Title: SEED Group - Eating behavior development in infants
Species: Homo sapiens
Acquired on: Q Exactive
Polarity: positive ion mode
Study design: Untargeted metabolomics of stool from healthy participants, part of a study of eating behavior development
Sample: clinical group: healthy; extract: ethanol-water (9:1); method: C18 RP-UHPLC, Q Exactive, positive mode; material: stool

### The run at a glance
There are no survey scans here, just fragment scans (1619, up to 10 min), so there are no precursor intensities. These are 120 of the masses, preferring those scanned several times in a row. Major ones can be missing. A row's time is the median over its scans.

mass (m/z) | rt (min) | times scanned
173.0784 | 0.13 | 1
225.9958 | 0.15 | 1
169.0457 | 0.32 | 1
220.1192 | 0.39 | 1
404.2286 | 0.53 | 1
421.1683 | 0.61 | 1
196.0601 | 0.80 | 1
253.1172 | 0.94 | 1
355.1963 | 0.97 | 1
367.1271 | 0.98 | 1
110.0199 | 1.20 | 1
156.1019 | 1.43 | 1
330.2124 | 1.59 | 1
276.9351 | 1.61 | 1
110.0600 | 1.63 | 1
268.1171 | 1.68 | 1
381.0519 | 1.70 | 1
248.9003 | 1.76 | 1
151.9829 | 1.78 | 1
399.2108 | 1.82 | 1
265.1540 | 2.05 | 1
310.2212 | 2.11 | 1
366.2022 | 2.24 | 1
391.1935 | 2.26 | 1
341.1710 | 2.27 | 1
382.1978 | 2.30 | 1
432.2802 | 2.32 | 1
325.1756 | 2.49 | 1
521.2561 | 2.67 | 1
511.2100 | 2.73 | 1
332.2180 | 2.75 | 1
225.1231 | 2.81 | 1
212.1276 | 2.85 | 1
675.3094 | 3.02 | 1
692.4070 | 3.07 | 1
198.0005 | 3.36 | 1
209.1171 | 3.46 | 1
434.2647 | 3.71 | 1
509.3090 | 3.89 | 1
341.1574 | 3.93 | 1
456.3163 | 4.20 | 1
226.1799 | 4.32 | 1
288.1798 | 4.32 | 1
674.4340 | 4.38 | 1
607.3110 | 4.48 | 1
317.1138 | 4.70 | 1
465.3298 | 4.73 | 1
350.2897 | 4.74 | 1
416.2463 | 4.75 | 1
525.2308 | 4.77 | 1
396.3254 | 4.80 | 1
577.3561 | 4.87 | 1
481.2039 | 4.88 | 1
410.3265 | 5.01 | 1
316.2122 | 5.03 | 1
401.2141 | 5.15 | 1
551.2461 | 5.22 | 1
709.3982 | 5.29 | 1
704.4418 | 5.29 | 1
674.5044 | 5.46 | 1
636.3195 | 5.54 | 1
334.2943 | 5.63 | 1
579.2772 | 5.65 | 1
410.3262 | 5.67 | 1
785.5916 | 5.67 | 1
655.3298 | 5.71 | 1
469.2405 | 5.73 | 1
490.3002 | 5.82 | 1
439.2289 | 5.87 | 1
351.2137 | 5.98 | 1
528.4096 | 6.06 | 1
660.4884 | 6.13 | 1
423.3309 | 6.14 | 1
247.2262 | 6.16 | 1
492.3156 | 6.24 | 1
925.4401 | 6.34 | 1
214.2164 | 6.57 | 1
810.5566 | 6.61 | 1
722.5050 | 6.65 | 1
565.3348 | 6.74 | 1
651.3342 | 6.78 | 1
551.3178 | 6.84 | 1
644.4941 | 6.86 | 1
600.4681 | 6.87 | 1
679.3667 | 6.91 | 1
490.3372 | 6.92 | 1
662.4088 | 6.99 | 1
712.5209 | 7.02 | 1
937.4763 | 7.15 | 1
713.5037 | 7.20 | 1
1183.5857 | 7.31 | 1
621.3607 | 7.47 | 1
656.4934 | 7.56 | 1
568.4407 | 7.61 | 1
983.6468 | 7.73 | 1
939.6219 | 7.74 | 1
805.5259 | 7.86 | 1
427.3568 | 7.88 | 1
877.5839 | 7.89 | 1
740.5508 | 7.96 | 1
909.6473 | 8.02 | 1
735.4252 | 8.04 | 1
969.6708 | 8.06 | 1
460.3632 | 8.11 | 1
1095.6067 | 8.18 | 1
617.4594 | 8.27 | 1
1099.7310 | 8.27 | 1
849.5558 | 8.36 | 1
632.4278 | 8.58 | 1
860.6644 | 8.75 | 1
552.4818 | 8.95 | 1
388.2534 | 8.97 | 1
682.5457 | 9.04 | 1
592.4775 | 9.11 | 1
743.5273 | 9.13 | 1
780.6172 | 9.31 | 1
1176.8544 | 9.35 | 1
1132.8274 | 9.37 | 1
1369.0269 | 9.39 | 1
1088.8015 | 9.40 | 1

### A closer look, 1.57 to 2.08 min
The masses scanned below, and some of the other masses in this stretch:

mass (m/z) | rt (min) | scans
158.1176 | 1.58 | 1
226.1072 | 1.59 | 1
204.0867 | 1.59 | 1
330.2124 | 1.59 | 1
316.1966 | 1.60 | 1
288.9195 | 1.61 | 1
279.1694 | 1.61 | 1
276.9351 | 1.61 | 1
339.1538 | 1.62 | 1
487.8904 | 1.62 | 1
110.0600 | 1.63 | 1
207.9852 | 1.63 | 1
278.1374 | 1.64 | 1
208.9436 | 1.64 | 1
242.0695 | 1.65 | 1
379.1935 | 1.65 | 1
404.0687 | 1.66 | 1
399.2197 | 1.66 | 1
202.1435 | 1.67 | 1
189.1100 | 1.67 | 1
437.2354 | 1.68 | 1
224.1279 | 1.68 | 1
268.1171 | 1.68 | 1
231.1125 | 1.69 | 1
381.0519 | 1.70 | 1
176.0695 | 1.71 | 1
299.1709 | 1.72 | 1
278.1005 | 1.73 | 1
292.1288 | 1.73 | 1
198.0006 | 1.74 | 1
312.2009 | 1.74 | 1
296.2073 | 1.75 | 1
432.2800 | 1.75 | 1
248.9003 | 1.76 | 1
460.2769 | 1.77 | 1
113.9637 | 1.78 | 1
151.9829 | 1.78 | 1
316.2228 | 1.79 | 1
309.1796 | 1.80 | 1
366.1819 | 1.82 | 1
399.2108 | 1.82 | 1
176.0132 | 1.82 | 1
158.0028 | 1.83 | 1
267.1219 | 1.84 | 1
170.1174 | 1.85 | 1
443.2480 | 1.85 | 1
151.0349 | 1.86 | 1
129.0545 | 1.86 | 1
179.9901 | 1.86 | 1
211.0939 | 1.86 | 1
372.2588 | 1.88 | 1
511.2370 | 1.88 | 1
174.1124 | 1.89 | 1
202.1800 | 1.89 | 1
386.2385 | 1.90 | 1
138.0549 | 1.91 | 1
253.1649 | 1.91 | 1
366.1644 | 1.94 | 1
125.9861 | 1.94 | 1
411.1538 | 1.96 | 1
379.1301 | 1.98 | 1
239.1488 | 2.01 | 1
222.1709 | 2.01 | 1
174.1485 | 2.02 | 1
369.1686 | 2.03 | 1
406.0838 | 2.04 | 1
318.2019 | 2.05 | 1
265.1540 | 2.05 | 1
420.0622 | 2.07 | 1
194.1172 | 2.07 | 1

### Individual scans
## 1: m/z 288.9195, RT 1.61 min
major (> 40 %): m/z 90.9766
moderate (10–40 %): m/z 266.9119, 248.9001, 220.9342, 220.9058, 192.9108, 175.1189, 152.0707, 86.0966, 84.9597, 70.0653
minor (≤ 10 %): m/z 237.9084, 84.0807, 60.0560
Likely inorganic or metal-containing ion. Estimated probability 0.80.

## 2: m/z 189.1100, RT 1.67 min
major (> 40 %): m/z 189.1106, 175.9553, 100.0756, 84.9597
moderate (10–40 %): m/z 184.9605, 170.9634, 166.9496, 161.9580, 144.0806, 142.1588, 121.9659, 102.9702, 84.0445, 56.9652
Tentative composition C12H14NO+. The selected precursor is its M+1 isotope peak.

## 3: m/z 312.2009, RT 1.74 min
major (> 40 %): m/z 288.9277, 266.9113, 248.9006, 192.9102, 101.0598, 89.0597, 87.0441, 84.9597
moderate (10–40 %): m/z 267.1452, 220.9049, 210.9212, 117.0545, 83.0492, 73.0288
Tentative composition C13H30NO7+.

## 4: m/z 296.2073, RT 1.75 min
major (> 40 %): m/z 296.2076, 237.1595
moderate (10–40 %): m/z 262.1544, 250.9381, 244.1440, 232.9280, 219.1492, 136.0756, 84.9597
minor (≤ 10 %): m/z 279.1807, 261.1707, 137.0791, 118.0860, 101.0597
Neutral losses: NH3 to 279.1807, H2O + NH3 to 261.1707. By mass alone: 118.0860 C5H12NO2+.

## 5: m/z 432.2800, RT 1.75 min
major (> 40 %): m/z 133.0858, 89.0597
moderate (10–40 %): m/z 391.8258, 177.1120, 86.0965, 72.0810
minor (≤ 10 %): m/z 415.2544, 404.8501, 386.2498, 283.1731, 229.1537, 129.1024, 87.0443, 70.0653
[M+NH4]+ of C18H38O10, probably Nonaethylene glycol, OCCOCCOCCOCCOCCOCCOCCOCCOCCO. Estimated probability 0.85. Likely class: Organooxygen compounds.
Ranked candidates for C18H38O10 [M+NH4]+: Nonaethylene glycol, OCCOCCOCCOCCOCCOCCOCCOCCOCCO 0.85; none of these 0.15
Peak formulas, by exact mass: 87.0443 C4H7O2+; 89.0597 C4H9O2+ (piece *CCOCCO); 177.1120 C8H17O4+ (piece *CCOCCOCCOCCO); 415.2544 C18H39O10+ (NH3 lost)

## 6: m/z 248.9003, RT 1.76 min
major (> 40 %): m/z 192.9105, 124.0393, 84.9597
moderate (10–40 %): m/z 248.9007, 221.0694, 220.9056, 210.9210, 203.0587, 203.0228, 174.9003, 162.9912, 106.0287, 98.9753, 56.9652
Neutral losses: CO to 220.9056, C2H2O3 to 174.9003.

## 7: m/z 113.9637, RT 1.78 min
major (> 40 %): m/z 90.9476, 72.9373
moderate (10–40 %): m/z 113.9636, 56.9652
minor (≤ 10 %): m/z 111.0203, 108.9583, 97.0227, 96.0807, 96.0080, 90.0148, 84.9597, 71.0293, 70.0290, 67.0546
Likely iron adduct ion: FeC2H4NO+. Estimated probability 0.97.

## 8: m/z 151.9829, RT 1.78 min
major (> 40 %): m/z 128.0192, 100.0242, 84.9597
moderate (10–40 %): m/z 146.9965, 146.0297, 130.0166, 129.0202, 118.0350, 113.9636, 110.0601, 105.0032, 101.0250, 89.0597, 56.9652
No annotation.

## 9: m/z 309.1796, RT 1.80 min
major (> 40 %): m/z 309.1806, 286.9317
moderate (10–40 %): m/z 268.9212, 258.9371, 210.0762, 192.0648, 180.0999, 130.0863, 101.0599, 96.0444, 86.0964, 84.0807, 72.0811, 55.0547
Tentative composition C16H25N2O4+. A better scan would help confirm this.

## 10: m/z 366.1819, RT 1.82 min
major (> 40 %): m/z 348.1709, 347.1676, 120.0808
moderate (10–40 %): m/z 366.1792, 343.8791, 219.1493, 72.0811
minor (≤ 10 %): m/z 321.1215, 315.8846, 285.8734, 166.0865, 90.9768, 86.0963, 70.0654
By mass alone: 120.0808 C8H10N+, 72.0811 C4H10N+.

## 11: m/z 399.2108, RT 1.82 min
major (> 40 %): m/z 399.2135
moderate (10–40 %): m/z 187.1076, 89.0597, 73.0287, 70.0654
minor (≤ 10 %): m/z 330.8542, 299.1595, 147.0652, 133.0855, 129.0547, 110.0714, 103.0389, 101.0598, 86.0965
Candidate ion formulas, none certain: C19H31N2O7+ 0.10. By mass alone: 129.0547 C6H9O3+, 103.0389 C4H7O3+, 101.0598 C5H9O2+, 89.0597 C4H9O2+, 86.0965 C5H12N+, 73.0287 C3H5O2+, 70.0654 C4H8N+.

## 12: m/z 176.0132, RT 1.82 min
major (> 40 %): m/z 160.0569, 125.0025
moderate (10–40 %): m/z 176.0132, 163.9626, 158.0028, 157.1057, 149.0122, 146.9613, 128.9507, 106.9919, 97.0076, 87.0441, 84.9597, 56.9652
Likely calcium adduct ion: CaC6H6N3O+. Estimated probability 0.83.

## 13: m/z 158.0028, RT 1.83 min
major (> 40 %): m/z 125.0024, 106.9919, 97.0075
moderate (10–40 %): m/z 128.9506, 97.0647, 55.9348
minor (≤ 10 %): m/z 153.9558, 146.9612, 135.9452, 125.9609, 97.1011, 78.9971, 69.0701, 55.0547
Unassigned.

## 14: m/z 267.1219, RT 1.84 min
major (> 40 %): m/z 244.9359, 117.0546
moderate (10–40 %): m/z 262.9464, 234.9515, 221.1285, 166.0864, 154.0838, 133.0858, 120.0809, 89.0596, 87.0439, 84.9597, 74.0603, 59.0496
By mass alone: 120.0809 C8H10N+, 117.0546 C5H9O3+, 89.0596 C4H9O2+, 87.0439 C4H7O2+, 74.0603 C3H8NO+, 59.0496 C3H7O+.

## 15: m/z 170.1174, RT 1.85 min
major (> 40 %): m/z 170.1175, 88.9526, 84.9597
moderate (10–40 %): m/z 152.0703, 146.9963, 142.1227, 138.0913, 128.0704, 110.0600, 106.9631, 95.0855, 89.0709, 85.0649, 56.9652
C9H16NO2+; most likely C9H15NO2 as [M+H]+. No structure assigned. Much of the strong signal is not assigned to this ion.

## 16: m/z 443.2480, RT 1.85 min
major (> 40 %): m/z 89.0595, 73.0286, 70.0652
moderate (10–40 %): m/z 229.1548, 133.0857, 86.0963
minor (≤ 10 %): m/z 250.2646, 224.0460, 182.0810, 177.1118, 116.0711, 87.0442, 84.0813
C20H35N4O7+; most likely C20H34N4O7 as [M+H]+. No structure assigned. A better scan would help confirm this. Estimated probability 0.88.
Peak formulas, by exact mass: 70.0652 C4H8N+; 73.0286 C3H5O2+; 84.0813 C5H10N+; 86.0963 C5H12N+; 87.0442 C4H7O2+; 89.0595 C4H9O2+; 116.0711 C5H10NO2+; 177.1118 C8H17O4+; 182.0810 C9H12NO3+; 229.1548 C11H21N2O3+

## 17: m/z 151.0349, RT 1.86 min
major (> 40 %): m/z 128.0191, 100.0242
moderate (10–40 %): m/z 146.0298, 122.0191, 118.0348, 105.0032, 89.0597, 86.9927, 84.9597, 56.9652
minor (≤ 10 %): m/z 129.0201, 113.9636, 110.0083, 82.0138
Likely magnesium adduct ion: MgC5H7N2O2+. A better scan would help confirm this. Estimated probability 0.77.

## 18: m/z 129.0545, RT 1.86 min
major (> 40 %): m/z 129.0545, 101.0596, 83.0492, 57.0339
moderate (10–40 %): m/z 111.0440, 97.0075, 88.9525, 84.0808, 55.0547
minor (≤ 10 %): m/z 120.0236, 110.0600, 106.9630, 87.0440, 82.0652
Neutral losses: H2O to 111.0440, CO to 101.0596, CH2O2 to 83.0492, C2H2O3 to 55.0547. By mass alone: 87.0440 C4H7O2+, 83.0492 C5H7O+, 57.0339 C3H5O+, 55.0547 C4H7+.

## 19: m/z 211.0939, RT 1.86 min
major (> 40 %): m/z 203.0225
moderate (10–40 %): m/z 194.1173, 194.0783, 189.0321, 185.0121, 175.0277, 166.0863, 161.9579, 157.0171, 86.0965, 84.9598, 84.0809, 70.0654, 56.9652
By mass alone: 70.0654 C4H8N+.

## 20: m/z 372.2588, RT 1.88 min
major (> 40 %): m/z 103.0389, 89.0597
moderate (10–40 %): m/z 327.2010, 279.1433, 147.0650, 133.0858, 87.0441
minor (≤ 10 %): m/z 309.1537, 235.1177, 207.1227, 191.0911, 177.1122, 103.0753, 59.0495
C16H38NO8+; most likely C16H34O8 as [M+NH4]+. No structure assigned. Estimated probability 0.83.
Ranked candidates for C16H34O8 [M+NH4]+: CCOCCOCCOCCOCCOCCOCCOCCO 0.13; none of these 0.87
Peak formulas, by exact mass: 59.0495 C3H7O+; 87.0441 C4H7O2+; 89.0597 C4H9O2+; 103.0389 C4H7O3+; 103.0753 C5H11O2+; 147.0650 C6H11O4+; 177.1122 C8H17O4+; 191.0911 C8H15O5+; 327.2010 C14H31O8+ (C2H7N lost)

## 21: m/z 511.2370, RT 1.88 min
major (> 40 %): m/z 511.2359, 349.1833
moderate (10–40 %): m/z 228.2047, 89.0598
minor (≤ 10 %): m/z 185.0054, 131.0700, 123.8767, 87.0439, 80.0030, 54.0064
Tentative composition C21H36N4NaO9+. This ion alone may not settle the call. Estimated probability 0.54.
Peak formulas, by exact mass: 87.0439 C4H7O2+; 89.0598 C4H9O2+; 131.0700 C6H11O3+; 185.0054 C5H6NaO6+; 511.2359 C21H36N4NaO9+ precursor

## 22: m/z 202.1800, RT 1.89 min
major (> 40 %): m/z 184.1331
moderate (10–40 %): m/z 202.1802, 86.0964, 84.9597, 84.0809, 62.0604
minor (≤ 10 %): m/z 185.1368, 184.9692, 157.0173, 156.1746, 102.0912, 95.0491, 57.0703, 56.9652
C11H24NO2+; most likely C11H23NO2 as [M+H]+. No structure assigned. Much of the strong signal is not assigned to this ion.

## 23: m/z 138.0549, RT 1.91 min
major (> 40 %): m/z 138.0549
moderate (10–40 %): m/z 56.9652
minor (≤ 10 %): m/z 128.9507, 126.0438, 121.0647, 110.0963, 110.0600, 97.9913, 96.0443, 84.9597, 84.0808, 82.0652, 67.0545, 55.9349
The ion is C7H8NO2+. A better scan would help confirm this.

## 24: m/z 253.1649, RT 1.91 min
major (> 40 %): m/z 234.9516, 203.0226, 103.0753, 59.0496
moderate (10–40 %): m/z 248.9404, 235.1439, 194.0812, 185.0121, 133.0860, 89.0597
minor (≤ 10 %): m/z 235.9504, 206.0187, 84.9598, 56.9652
The ion is C11H25O6+. Much of the strong signal is not assigned to this ion.

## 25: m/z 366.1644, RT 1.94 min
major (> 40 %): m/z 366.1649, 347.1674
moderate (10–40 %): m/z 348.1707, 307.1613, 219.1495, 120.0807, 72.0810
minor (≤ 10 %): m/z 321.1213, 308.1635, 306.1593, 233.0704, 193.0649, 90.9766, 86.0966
By mass alone: 120.0807 C8H10N+, 86.0966 C5H12N+, 72.0810 C4H10N+.

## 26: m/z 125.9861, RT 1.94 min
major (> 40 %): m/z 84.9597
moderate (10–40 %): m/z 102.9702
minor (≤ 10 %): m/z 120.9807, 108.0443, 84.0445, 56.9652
Likely calcium adduct ion: CaC3H4NO2+. Estimated probability 0.65.

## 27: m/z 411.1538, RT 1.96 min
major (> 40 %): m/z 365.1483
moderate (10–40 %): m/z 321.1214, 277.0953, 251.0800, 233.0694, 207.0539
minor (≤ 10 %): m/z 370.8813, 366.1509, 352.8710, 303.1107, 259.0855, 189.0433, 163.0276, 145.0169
Candidate ion formulas, none certain: C14H27N4O8S+ 0.17. Neutral losses: CH2O2 to 365.1483.

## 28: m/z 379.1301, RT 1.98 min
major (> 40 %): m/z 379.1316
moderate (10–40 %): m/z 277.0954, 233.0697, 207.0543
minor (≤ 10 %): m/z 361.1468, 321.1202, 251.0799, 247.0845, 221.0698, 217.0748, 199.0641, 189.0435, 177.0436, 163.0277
Likely metal adduct ion. Estimated probability 0.52.

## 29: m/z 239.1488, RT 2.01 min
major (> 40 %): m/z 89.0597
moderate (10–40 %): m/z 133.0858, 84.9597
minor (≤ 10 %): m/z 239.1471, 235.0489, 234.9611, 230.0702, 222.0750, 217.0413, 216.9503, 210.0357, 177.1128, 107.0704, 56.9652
[M+H]+ of C10H22O6, probably pentaethylene glycol, OCCOCCOCCOCCOCCO. Estimated probability 0.84. Likely class: Organooxygen compounds.
Ranked candidates for C10H22O6 [M+H]+: pentaethylene glycol, OCCOCCOCCOCCOCCO 0.84; none of these 0.16
Peak formulas, by exact mass: 89.0597 C4H9O2+ (piece *CCOCCO); 239.1471 C10H23O6+ precursor

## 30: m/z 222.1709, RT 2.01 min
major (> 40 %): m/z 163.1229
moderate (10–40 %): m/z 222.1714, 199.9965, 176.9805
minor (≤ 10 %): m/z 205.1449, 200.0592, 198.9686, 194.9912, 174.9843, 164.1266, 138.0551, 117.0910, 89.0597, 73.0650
Tentative composition C11H20N5+. Estimated probability 0.56.
Peak formulas, by exact mass: 163.1229 C10H15N2+ (CH5N3 lost); 205.1449 C11H17N4+ (NH3 lost); 222.1714 C11H20N5+ precursor

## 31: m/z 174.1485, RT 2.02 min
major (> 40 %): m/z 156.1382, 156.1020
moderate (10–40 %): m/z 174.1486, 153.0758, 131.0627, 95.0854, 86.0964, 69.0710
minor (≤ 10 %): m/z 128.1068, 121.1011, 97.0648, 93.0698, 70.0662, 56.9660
The ion is C9H20NO2+. A better scan would help confirm this. Estimated probability 0.98.
Ranked candidates for C9H19NO2 [M+H]+: 9-aminononanoic acid, NCCCCCCCCC(=O)O 0.18; none of these 0.82
Peak formulas, by exact mass: 86.0964 C5H12N+ (C4H8O2 lost); 93.0698 C7H9+; 95.0854 C7H11+; 97.0648 C6H9O+; 121.1011 C9H13+ (2 H2O + NH3 lost); 128.1068 C7H14NO+ (C2H6O lost); 156.1382 C9H18NO+ (H2O lost); 174.1486 C9H20NO2+ precursor

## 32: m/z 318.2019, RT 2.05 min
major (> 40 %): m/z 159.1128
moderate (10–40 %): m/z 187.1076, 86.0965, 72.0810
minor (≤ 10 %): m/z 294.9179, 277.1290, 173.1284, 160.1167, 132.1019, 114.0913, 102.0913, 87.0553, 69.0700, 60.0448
C14H28N3O5+; most likely C14H27N3O5 as [M+H]+. No structure assigned. Estimated probability 0.98. Likely class: Carboxylic acids and derivatives.
Ranked candidates for C14H27N3O5 [M+H]+: Ser-Val-Leu, CC(C)CC(NC(=O)C(NC(=O)C(N)CO)C(C)C)C(=O)O 0.15; Ser-Val-Ile, CCC(C)C(NC(=O)C(NC(=O)C(N)CO)C(C)C)C(=O)O 0.12; none of these 0.73
Peak formulas, by exact mass: 60.0448 C2H6NO+; 72.0810 C4H10N+; 86.0965 C5H12N+; 87.0553 C3H7N2O+; 102.0913 C5H12NO+; 114.0913 C6H12NO+; 132.1019 C6H14NO2+ (C8H14N2O3 lost); 159.1128 C7H15N2O2+ (C7H13NO3 lost); 173.1284 C8H17N2O2+ (C6H11NO3 lost); 187.1076 C8H15N2O3+ (C6H13NO2 lost)

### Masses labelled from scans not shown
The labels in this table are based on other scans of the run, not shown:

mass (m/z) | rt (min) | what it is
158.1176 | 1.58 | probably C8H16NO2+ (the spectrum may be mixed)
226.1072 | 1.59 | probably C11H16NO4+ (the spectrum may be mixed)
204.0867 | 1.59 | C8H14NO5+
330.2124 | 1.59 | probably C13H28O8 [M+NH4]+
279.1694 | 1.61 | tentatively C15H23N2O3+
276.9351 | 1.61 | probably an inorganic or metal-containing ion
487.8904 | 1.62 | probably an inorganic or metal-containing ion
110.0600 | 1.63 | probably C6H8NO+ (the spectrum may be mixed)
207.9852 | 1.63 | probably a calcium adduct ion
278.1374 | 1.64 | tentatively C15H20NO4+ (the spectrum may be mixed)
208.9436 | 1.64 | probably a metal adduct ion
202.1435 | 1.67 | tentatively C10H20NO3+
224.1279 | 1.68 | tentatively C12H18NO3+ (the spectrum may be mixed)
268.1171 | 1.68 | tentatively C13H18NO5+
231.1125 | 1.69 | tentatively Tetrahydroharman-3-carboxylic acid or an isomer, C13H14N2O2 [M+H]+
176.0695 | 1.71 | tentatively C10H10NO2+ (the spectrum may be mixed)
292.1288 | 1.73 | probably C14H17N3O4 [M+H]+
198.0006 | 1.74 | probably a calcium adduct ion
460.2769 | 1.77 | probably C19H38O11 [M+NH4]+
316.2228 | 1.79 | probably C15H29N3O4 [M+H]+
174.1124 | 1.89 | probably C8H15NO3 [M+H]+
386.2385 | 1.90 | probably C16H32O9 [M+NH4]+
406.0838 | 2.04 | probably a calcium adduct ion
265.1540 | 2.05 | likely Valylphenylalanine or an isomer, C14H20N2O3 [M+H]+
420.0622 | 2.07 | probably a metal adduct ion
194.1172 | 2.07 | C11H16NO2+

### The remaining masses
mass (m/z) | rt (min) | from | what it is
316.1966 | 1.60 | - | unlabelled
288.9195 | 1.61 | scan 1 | probably an inorganic or metal-containing ion
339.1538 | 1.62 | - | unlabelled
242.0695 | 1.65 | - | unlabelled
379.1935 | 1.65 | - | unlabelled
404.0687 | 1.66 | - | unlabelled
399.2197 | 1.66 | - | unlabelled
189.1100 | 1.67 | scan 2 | perhaps an isotope peak of C12H14NO+
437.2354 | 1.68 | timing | probably [M+Na]+ of the molecule that gives 432.2800 (likely Nonaethylene glycol), usually a lab contaminant
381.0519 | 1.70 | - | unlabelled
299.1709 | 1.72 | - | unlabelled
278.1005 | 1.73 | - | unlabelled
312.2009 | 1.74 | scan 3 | tentatively C13H30NO7+
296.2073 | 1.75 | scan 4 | unlabelled
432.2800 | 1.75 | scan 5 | likely Nonaethylene glycol, C18H38O10 [M+NH4]+, usually a lab contaminant
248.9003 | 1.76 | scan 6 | unlabelled
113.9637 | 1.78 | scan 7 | probably an iron adduct ion
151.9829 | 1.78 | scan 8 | unlabelled
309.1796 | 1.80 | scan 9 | tentatively C16H25N2O4+
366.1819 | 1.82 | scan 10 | unlabelled
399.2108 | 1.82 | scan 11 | unlabelled
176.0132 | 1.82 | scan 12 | probably a calcium adduct ion
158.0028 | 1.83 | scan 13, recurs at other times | unlabelled (perhaps background, or a peak's tail)
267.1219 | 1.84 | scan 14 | unlabelled
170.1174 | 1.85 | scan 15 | probably C9H15NO2 [M+H]+ (the spectrum may be mixed)
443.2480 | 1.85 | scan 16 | probably C20H34N4O7 [M+H]+
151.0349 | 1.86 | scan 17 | probably a magnesium adduct ion
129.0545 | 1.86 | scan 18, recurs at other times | unlabelled (perhaps background, or a peak's tail)
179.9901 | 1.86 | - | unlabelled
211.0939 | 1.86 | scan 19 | unlabelled
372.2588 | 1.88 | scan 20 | probably C16H34O8 [M+NH4]+
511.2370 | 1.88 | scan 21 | tentatively C21H36N4NaO9+
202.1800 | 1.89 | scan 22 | probably C11H23NO2 [M+H]+ (the spectrum may be mixed)
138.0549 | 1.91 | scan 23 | probably C7H8NO2+
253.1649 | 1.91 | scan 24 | probably C11H25O6+ (the spectrum may be mixed)
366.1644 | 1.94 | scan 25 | unlabelled
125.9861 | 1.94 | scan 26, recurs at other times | probably a calcium adduct ion (perhaps background, or a peak's tail)
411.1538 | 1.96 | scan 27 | unlabelled
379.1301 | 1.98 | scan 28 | probably a metal adduct ion
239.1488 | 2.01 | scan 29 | likely pentaethylene glycol, C10H22O6 [M+H]+, usually a lab contaminant
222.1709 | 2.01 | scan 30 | tentatively C11H20N5+
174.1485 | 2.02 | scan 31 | probably C9H20NO2+
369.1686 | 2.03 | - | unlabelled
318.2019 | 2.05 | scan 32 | probably C14H27N3O5 [M+H]+

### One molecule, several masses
- At 1.75 min, 2 masses probably come from one molecule, likely Nonaethylene glycol (C18H38O10), usually a lab contaminant: 432.2800 [M+NH4]+ and 437.2354 [M+Na]+.